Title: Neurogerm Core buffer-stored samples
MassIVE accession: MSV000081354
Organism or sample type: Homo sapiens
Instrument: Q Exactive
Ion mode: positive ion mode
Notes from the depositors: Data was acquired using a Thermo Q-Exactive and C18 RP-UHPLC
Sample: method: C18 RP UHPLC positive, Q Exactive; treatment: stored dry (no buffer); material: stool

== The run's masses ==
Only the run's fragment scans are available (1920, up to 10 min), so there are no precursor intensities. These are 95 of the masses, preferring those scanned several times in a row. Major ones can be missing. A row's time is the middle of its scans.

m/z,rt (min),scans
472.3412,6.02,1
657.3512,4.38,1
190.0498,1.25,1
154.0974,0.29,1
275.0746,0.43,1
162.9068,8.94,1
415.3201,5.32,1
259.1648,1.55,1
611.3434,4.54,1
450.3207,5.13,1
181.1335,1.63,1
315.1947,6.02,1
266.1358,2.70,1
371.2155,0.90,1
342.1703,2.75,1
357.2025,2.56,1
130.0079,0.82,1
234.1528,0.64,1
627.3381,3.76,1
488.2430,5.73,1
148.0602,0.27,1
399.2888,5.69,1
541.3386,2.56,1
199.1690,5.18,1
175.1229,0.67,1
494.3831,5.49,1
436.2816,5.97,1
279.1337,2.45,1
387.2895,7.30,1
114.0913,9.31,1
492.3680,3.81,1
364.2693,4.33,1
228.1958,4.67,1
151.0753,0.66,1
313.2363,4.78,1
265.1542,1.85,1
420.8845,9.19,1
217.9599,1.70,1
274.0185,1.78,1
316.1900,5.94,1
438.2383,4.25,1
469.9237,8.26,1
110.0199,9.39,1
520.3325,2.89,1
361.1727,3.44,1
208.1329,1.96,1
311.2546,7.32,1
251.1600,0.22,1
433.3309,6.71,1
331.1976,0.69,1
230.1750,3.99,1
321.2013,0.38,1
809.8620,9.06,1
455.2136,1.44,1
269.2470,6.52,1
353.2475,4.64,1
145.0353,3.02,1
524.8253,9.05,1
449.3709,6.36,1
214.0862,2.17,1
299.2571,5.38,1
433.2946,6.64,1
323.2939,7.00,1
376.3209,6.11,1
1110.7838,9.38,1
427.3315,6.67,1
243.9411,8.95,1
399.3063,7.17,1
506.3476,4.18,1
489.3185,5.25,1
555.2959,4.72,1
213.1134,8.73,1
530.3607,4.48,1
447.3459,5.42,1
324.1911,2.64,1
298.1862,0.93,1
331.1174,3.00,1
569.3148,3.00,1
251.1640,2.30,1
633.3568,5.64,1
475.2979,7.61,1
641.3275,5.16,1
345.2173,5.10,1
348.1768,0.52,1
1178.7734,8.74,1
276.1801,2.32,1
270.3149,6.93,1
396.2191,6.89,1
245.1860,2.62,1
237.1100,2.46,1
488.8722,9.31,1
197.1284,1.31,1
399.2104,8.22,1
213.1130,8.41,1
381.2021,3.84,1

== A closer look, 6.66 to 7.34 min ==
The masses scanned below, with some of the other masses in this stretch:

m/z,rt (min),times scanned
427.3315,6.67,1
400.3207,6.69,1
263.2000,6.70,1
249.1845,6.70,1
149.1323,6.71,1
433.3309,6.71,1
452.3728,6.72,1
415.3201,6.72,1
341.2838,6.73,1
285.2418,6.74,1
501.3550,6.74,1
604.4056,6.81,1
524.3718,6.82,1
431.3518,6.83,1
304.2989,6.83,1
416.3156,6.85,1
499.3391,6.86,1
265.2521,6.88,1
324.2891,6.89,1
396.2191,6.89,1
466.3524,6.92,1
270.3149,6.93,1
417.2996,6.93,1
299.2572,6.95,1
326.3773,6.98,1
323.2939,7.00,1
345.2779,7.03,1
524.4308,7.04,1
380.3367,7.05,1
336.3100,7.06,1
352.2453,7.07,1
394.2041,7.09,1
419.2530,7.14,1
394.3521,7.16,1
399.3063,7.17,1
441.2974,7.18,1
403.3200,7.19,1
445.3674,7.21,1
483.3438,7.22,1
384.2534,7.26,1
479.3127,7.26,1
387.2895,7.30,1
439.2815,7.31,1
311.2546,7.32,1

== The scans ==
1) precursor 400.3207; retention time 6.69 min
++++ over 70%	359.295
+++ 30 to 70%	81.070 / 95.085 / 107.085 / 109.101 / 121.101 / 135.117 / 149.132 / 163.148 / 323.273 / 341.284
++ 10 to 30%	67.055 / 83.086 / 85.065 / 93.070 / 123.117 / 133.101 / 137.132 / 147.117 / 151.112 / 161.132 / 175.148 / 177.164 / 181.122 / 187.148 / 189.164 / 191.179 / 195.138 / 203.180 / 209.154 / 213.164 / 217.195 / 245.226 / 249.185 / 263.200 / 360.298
Composition C26H42NO2+; not identified further. Estimated probability 0.97. Likely class: Steroids and steroid derivatives.
Peak assignments: 67.055 = C5H7+; 81.070 = C6H9+; 83.086 = C6H11+; 85.065 = C5H9O+; 93.070 = C7H9+; 95.085 = C7H11+; 107.085 = C8H11+; 109.101 = C8H13+; 121.101 = C9H13+; 123.117 = C9H15+; 133.101 = C10H13+; 135.117 = C10H15+; 137.132 = C10H17+; 147.117 = C11H15+; 149.132 = C11H17+; 151.112 = C10H15O+; 161.132 = C12H17+; 163.148 = C12H19+; 175.148 = C13H19+; 177.164 = C13H21+; 181.122 = C11H17O2+; 187.148 = C14H19+; 189.164 = C14H21+; 191.179 = C14H23+; 195.138 = C12H19O2+; 203.180 = C15H23+; 209.154 = C13H21O2+; 213.164 = C16H21+; 217.195 = C16H25+; 245.226 = C18H29+; 249.185 = C16H25O2+; 263.200 = C17H27O2+; 323.273 = C24H35+ (C2H7NO2 lost); 341.284 = C24H37O+ (C2H5NO lost); 359.295 = C24H39O2+ (C2H3N lost)

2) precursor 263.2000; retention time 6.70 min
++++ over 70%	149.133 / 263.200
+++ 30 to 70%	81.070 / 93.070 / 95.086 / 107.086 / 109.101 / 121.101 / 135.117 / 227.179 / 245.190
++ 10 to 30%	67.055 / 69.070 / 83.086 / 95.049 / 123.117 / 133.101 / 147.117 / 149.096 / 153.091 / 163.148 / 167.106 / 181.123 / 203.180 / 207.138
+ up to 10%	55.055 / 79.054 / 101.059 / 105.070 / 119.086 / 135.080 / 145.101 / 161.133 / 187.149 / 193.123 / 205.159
Composition C17H27O2+; not identified further. Estimated probability 1.00.
Peak assignments: 55.055 = C4H7+; 67.055 = C5H7+; 69.070 = C5H9+; 79.054 = C6H7+; 81.070 = C6H9+; 83.086 = C6H11+; 93.070 = C7H9+; 95.049 = C6H7O+; 95.086 = C7H11+; 101.059 = C5H9O2+; 105.070 = C8H9+; 107.086 = C8H11+; 109.101 = C8H13+; 119.086 = C9H11+; 121.101 = C9H13+; 123.117 = C9H15+; 133.101 = C10H13+; 135.080 = C9H11O+; 135.117 = C10H15+; 145.101 = C11H13+; 147.117 = C11H15+; 149.096 = C10H13O+; 149.133 = C11H17+; 153.091 = C9H13O2+; 161.133 = C12H17+; 163.148 = C12H19+; 167.106 = C10H15O2+ (C7H12 lost); 181.123 = C11H17O2+ (C6H10 lost); 187.149 = C14H19+ (C3H8O2 lost); 193.123 = C12H17O2+ (C5H10 lost); 203.180 = C15H23+ (C2H4O2 lost); 205.159 = C14H21O+ (C3H6O lost); 207.138 = C13H19O2+ (C4H8 lost); 227.179 = C17H23+ (2 H2O lost); 245.190 = C17H25O+ (H2O lost); 263.200 = precursor

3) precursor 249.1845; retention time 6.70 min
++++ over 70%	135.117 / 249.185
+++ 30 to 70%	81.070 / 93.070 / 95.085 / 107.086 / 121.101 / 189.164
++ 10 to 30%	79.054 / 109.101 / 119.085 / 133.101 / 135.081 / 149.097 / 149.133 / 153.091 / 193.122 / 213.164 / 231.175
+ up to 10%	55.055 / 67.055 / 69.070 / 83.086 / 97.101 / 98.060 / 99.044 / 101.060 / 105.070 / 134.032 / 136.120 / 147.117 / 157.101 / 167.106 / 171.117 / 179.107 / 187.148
Composition C16H25O2+; not identified further. Estimated probability 1.00.
Peak assignments: 55.055 = C4H7+; 67.055 = C5H7+; 69.070 = C5H9+; 79.054 = C6H7+; 81.070 = C6H9+; 83.086 = C6H11+; 93.070 = C7H9+; 95.085 = C7H11+; 97.101 = C7H13+; 99.044 = C5H7O2+; 101.060 = C5H9O2+; 105.070 = C8H9+; 107.086 = C8H11+; 109.101 = C8H13+; 119.085 = C9H11+; 121.101 = C9H13+; 133.101 = C10H13+; 135.081 = C9H11O+; 135.117 = C10H15+; 147.117 = C11H15+; 149.097 = C10H13O+; 149.133 = C11H17+; 153.091 = C9H13O2+ (C7H12 lost); 167.106 = C10H15O2+ (C6H10 lost); 171.117 = C13H15+; 179.107 = C11H15O2+ (C5H10 lost); 187.148 = C14H19+ (C2H6O2 lost); 189.164 = C14H21+ (C2H4O2 lost); 193.122 = C12H17O2+ (C4H8 lost); 213.164 = C16H21+ (2 H2O lost); 231.175 = C16H23O+ (H2O lost); 249.185 = precursor

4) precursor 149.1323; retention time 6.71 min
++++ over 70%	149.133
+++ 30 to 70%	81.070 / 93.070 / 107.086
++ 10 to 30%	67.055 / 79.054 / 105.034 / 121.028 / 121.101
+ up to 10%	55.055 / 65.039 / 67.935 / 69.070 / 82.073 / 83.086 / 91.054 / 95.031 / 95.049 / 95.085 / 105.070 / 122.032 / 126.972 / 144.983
Composition C11H17+; not identified further. Estimated probability 1.00.
Peak assignments: 55.055 = C4H7+ (C7H10 lost); 65.039 = C5H5+ (C6H12 lost); 67.055 = C5H7+ (C6H10 lost); 69.070 = C5H9+ (C6H8 lost); 79.054 = C6H7+ (C5H10 lost); 81.070 = C6H9+ (C5H8 lost); 83.086 = C6H11+ (C5H6 lost); 91.054 = C7H7+ (C4H10 lost); 93.070 = C7H9+ (C4H8 lost); 95.085 = C7H11+ (C4H6 lost); 105.070 = C8H9+ (C3H8 lost); 107.086 = C8H11+ (C3H6 lost); 121.101 = C9H13+ (C2H4 lost); 149.133 = precursor

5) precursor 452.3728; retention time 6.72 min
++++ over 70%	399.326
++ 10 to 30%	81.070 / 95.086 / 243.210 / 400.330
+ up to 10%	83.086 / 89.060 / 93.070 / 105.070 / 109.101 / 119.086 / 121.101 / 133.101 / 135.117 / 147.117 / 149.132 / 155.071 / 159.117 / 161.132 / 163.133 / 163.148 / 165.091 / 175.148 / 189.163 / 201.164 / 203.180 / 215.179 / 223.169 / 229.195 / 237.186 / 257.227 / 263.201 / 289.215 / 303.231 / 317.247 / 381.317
Level 3: related to the [M+NH4]+ ion of ChenoDeoxyCholic acid, CC(CCC(=O)O)C1CCC2C3C(O)CC4CC(O)CCC4(C)C3CCC12C, with +C3H6 (+42.0470 Da). 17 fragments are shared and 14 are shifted. Ion C27H50NO4+, neutral C27H46O4. The formula is firmer than the structure.
Peak assignments: 81.070 = C6H9+; 83.086 = C6H11+; 93.070 = C7H9+; 95.086 = C7H11+; 105.070 = C8H9+; 109.101 = C8H13+; 119.086 = C9H11+; 121.101 = C9H13+; 133.101 = C10H13+; 135.117 = C10H15+; 147.117 = C11H15+; 149.132 = C11H17+; 159.117 = C12H15+; 161.132 = C12H17+; 163.148 = C12H19+; 175.148 = C13H19+; 189.163 = C14H21+; 201.164 = C15H21+; 203.180 = C15H23+; 215.179 = C16H23+; 223.169 = C14H23O2+; 229.195 = C17H25+; 237.186 = C15H25O2+; 243.210 = C18H27+; 263.201 = C17H27O2+; 399.326 = C27H43O2+ (2 H2O + NH3 lost)

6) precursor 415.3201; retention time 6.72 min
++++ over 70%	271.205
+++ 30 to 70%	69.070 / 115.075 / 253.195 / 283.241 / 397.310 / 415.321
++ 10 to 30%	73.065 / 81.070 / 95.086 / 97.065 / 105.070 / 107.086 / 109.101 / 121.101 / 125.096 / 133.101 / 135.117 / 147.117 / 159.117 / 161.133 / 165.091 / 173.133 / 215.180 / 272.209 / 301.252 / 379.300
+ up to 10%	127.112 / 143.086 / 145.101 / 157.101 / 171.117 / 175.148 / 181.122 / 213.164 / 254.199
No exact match. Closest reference: Tigogenin, CC1CCC2(OC1)OC1CC3C4CCC5CC(O)CCC5(C)C4CCC3(C)C1C2C ([M+H-H2O]+ 399.3258), shifted by +15.9949 (+O). (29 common, 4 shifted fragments) Ion formula C27H43O3+. The formula is firmer than the structure.
Peak assignments: 69.070 = C5H9+; 73.065 = C4H9O+; 81.070 = C6H9+; 95.086 = C7H11+; 97.065 = C6H9O+; 105.070 = C8H9+; 107.086 = C8H11+; 109.101 = C8H13+; 115.075 = C6H11O2+; 121.101 = C9H13+; 125.096 = C8H13O+; 127.112 = C8H15O+; 133.101 = C10H13+; 135.117 = C10H15+; 145.101 = C11H13+; 147.117 = C11H15+; 157.101 = C12H13+; 159.117 = C12H15+; 161.133 = C12H17+; 173.133 = C13H17+; 175.148 = C13H19+; 181.122 = C11H17O2+; 215.180 = C16H23+; 271.205 = C19H27O+; 301.252 = C21H33O+; 397.310 = C27H41O2+ (H2O lost); 415.321 = precursor

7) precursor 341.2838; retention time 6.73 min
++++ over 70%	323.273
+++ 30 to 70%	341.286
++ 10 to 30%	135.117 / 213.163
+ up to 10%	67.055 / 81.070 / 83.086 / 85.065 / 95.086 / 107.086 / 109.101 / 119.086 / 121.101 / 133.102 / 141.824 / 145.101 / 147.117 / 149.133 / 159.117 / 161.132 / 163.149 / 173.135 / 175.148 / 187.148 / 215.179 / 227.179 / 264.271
Composition C24H37O+; not identified further. Possibly formed in the source. Estimated probability 1.00.
Peak assignments: 67.055 = C5H7+; 81.070 = C6H9+; 83.086 = C6H11+; 85.065 = C5H9O+; 95.086 = C7H11+; 107.086 = C8H11+; 109.101 = C8H13+; 119.086 = C9H11+; 121.101 = C9H13+; 133.102 = C10H13+; 135.117 = C10H15+; 145.101 = C11H13+; 147.117 = C11H15+; 149.133 = C11H17+; 159.117 = C12H15+; 161.132 = C12H17+; 163.149 = C12H19+; 175.148 = C13H19+; 187.148 = C14H19+; 213.163 = C16H21+; 215.179 = C16H23+; 227.179 = C17H23+; 323.273 = C24H35+ (H2O lost); 341.286 = precursor

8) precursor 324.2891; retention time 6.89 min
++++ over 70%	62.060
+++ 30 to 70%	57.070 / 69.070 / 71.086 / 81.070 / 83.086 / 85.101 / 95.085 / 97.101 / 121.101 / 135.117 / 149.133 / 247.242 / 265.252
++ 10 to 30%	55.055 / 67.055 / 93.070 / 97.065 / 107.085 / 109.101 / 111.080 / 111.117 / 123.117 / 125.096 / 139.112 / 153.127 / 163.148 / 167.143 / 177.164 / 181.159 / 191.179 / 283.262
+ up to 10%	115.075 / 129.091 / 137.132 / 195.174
[M+H]+ of NAE 18:2, C20H37NO2 (rule-based lipid annotation). The chain is known only by its carbons and double bonds.
Peak assignments: 55.055 = C4H7+; 57.070 = C4H9+; 62.060 = C2H8NO+; 67.055 = C5H7+; 69.070 = C5H9+; 71.086 = C5H11+; 81.070 = C6H9+; 83.086 = C6H11+; 85.101 = C6H13+; 93.070 = C7H9+; 95.085 = C7H11+; 97.065 = C6H9O+; 97.101 = C7H13+; 107.085 = C8H11+; 109.101 = C8H13+; 111.080 = C7H11O+; 111.117 = C8H15+; 115.075 = C6H11O2+; 121.101 = C9H13+; 123.117 = C9H15+; 125.096 = C8H13O+; 129.091 = C7H13O2+; 135.117 = C10H15+; 137.132 = C10H17+; 139.112 = C9H15O+; 149.133 = C11H17+; 153.127 = C10H17O+; 163.148 = C12H19+; 167.143 = C11H19O+; 177.164 = C13H21+; 181.159 = C12H21O+; 191.179 = C14H23+; 195.174 = C13H23O+; 247.242 = C18H31+ (C2H7NO2 lost); 265.252 = C18H33O+ (C2H5NO lost); 283.262 = C18H35O2+ (C2H3N lost)

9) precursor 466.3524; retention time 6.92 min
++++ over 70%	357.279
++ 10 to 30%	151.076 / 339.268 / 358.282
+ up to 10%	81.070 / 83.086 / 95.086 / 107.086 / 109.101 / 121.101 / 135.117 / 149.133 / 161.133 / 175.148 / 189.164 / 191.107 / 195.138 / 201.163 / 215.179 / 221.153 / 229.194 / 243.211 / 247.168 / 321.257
Composition C27H48NO5+; not identified further. Estimated probability 0.99.
Peak assignments: 81.070 = C6H9+; 107.086 = C8H11+; 109.101 = C8H13+; 121.101 = C9H13+; 135.117 = C10H15+; 151.076 = C9H11O2+; 189.164 = C14H21+; 191.107 = C12H15O2+; 195.138 = C12H19O2+; 215.179 = C16H23+; 221.153 = C14H21O2+; 243.211 = C18H27+; 247.168 = C16H23O2+; 321.257 = C24H33+; 339.268 = C24H35O+; 357.279 = C24H37O2+

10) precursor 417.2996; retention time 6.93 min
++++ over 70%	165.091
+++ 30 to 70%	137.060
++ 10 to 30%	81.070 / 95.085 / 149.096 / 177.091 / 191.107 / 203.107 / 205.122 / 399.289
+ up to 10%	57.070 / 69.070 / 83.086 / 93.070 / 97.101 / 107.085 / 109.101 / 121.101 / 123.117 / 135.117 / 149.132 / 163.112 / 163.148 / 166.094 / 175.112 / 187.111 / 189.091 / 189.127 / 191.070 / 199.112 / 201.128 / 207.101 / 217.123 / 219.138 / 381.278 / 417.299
Ion formula probably C26H41O4+. Estimated probability 0.76.
Peak assignments: 69.070 = C5H9+; 81.070 = C6H9+; 83.086 = C6H11+; 95.085 = C7H11+; 107.085 = C8H11+; 109.101 = C8H13+; 121.101 = C9H13+; 137.060 = C8H9O2+; 149.096 = C10H13O+; 149.132 = C11H17+; 163.112 = C11H15O+; 165.091 = C10H13O2+; 175.112 = C12H15O+; 177.091 = C11H13O2+; 189.091 = C12H13O2+; 191.107 = C12H15O2+; 199.112 = C14H15O+; 203.107 = C13H15O2+; 205.122 = C13H17O2+; 207.101 = C12H15O3+; 217.123 = C14H17O2+; 381.278 = C26H37O2+ (2 H2O lost); 399.289 = C26H39O3+ (H2O lost); 417.299 = precursor

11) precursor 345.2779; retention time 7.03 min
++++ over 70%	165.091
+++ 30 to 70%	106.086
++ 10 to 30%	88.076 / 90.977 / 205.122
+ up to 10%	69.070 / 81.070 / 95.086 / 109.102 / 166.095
Ion formula probably C21H38NaO2+. Another ion of the same compound would help confirm this.

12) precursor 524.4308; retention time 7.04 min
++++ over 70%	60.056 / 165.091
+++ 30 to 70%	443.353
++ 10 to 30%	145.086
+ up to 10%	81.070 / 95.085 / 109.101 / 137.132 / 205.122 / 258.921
Ion formula probably C31H58NO5+. Estimated probability 0.56.
Peak assignments: 81.070 = C6H9+; 95.085 = C7H11+; 109.101 = C8H13+; 137.132 = C10H17+; 145.086 = C7H13O3+; 165.091 = C10H13O2+; 205.122 = C13H17O2+; 443.353 = C29H47O3+

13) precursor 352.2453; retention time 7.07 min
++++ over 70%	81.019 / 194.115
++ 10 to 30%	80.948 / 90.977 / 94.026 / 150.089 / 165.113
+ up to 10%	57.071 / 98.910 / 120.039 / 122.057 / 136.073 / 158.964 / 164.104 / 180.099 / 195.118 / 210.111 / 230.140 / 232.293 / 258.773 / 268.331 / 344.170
Likely formula C18H35NO4 ([M+Na]+, ion C18H35NNaO4+). Estimated probability 0.76.
Peak assignments: 94.026 = C3H5NNaO+; 150.089 = C7H13NNaO+; 165.113 = C7H17O4+; 194.115 = C9H17NNaO2+
Ranked candidates for C18H35NO4 [M+Na]+: 0.19 CCCCCCCCC1OOC(CCCCCCCC(N)=O)O1 (in silico); 0.81 not listed

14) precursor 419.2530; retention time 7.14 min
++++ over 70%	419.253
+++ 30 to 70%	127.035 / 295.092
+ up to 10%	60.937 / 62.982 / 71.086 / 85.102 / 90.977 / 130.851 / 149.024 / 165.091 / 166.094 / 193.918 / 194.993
Low-mass fragments fit 165.091 C10H13O2+, 71.086 C5H11+.

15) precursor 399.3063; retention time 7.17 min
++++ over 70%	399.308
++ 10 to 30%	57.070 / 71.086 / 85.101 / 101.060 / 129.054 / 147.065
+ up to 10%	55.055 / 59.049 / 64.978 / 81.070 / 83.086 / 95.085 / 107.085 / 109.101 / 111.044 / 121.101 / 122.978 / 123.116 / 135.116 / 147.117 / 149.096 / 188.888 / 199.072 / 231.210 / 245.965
Low-mass fragments fit 147.117 C11H15+, 135.116 C10H15+, 129.054 C6H9O3+, 123.116 C9H15+, 121.101 C9H13+, 109.101 C8H13+, 107.085 C8H11+, 101.060 C5H9O2+, 95.085 C7H11+, 85.101 C6H13+, 83.086 C6H11+, 81.070 C6H9+, 71.086 C5H11+, 59.049 C3H7O+, 57.070 C4H9+, 55.055 C4H7+.

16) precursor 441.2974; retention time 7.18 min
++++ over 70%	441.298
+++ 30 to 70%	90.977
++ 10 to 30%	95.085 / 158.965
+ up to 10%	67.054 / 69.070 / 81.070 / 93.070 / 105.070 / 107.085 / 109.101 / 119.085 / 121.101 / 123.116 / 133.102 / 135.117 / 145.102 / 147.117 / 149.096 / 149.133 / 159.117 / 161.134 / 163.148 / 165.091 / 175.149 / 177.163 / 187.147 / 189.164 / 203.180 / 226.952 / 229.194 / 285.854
Ion formula probably C26H42NaO4+.

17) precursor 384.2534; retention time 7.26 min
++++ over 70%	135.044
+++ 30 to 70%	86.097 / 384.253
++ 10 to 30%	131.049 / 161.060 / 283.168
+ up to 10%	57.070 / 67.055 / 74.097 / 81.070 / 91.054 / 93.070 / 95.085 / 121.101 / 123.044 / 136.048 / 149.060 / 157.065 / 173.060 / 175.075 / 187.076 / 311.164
guineensine, C24H33NO3, [M+H]+, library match (level 2). SMILES c1cc2c(cc1C=CCCCCCCC=CC=CC(=O)NCC(C)C)OCO2 The spectrum does not place double bonds or branches.
Peak assignments: 57.070 = C4H9+; 67.055 = C5H7+; 74.097 = C4H12N+; 81.070 = C6H9+; 86.097 = C5H12N+; 91.054 = C7H7+; 95.085 = C7H11+; 123.044 = C7H7O2+; 131.049 = C9H7O+; 135.044 = C8H7O2+; 149.060 = C9H9O2+; 161.060 = C10H9O2+; 173.060 = C11H9O2+; 175.075 = C11H11O2+; 187.076 = C12H11O2+; 283.168 = C19H23O2+; 311.164 = C20H23O3+ (C4H11N lost); 384.253 = precursor

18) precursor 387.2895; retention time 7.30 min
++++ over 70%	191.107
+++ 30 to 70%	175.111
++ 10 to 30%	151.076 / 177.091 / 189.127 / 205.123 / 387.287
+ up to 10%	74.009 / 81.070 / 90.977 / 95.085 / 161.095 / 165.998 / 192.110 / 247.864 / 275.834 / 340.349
Ion formula probably C25H39O3+. Estimated probability 0.89.
Peak assignments: 81.070 = C6H9+; 95.085 = C7H11+; 151.076 = C9H11O2+; 175.111 = C12H15O+; 177.091 = C11H13O2+; 189.127 = C13H17O+; 191.107 = C12H15O2+; 205.123 = C13H17O2+; 387.287 = precursor

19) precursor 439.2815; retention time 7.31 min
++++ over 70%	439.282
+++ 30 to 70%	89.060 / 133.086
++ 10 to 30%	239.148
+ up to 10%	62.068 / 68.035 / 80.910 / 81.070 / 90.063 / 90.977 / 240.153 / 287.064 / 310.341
Candidate ion formulas, none certain: C21H44O7P+, score 0.41. Low-mass fragments fit 133.086 C6H13O3+, 89.060 C4H9O2+, 81.070 C6H9+. Possible markers: 133.086 (polyethylene glycol unit), 89.060 (polyethylene glycol unit).

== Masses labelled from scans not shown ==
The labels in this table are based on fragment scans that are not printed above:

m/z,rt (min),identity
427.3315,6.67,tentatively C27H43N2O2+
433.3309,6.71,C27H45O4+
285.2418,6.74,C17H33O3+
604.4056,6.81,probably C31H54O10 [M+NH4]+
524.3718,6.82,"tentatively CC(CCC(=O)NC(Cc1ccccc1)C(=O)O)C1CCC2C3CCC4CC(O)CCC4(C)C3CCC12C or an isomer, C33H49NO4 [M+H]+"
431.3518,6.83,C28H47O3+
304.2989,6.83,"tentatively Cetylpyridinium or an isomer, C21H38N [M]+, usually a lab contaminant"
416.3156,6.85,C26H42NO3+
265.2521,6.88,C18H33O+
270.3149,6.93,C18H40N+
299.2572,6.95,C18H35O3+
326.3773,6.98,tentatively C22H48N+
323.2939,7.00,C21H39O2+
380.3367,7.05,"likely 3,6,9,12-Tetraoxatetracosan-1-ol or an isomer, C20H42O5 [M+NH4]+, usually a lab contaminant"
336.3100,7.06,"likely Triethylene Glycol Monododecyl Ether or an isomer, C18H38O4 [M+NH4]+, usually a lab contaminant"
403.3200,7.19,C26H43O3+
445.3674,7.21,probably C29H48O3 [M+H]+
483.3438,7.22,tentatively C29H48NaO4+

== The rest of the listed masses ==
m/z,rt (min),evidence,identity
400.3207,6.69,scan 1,C26H42NO2+
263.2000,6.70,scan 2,C17H27O2+
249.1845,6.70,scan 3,C16H25O2+
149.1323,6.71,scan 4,C11H17+
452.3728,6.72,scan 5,probably C27H46O4 [M+NH4]+
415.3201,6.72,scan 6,C27H43O3+
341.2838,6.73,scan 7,C24H37O+
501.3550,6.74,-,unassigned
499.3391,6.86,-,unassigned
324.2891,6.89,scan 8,"NAE 18:2, C20H37NO2 [M+H]+"
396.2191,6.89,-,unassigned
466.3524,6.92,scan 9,C27H48NO5+
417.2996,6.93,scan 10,tentatively C26H41O4+
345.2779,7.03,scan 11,tentatively C21H38NaO2+
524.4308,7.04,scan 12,tentatively C31H58NO5+
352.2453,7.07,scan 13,probably C18H35NO4 [M+Na]+
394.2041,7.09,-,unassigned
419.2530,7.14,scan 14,unassigned
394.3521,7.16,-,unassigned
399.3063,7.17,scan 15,unassigned
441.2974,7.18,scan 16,tentatively C26H42NaO4+
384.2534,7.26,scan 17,"putatively guineensine or an isomer, C24H33NO3 [M+H]+"
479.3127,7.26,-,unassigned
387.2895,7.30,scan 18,tentatively C25H39O3+
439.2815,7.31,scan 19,unassigned
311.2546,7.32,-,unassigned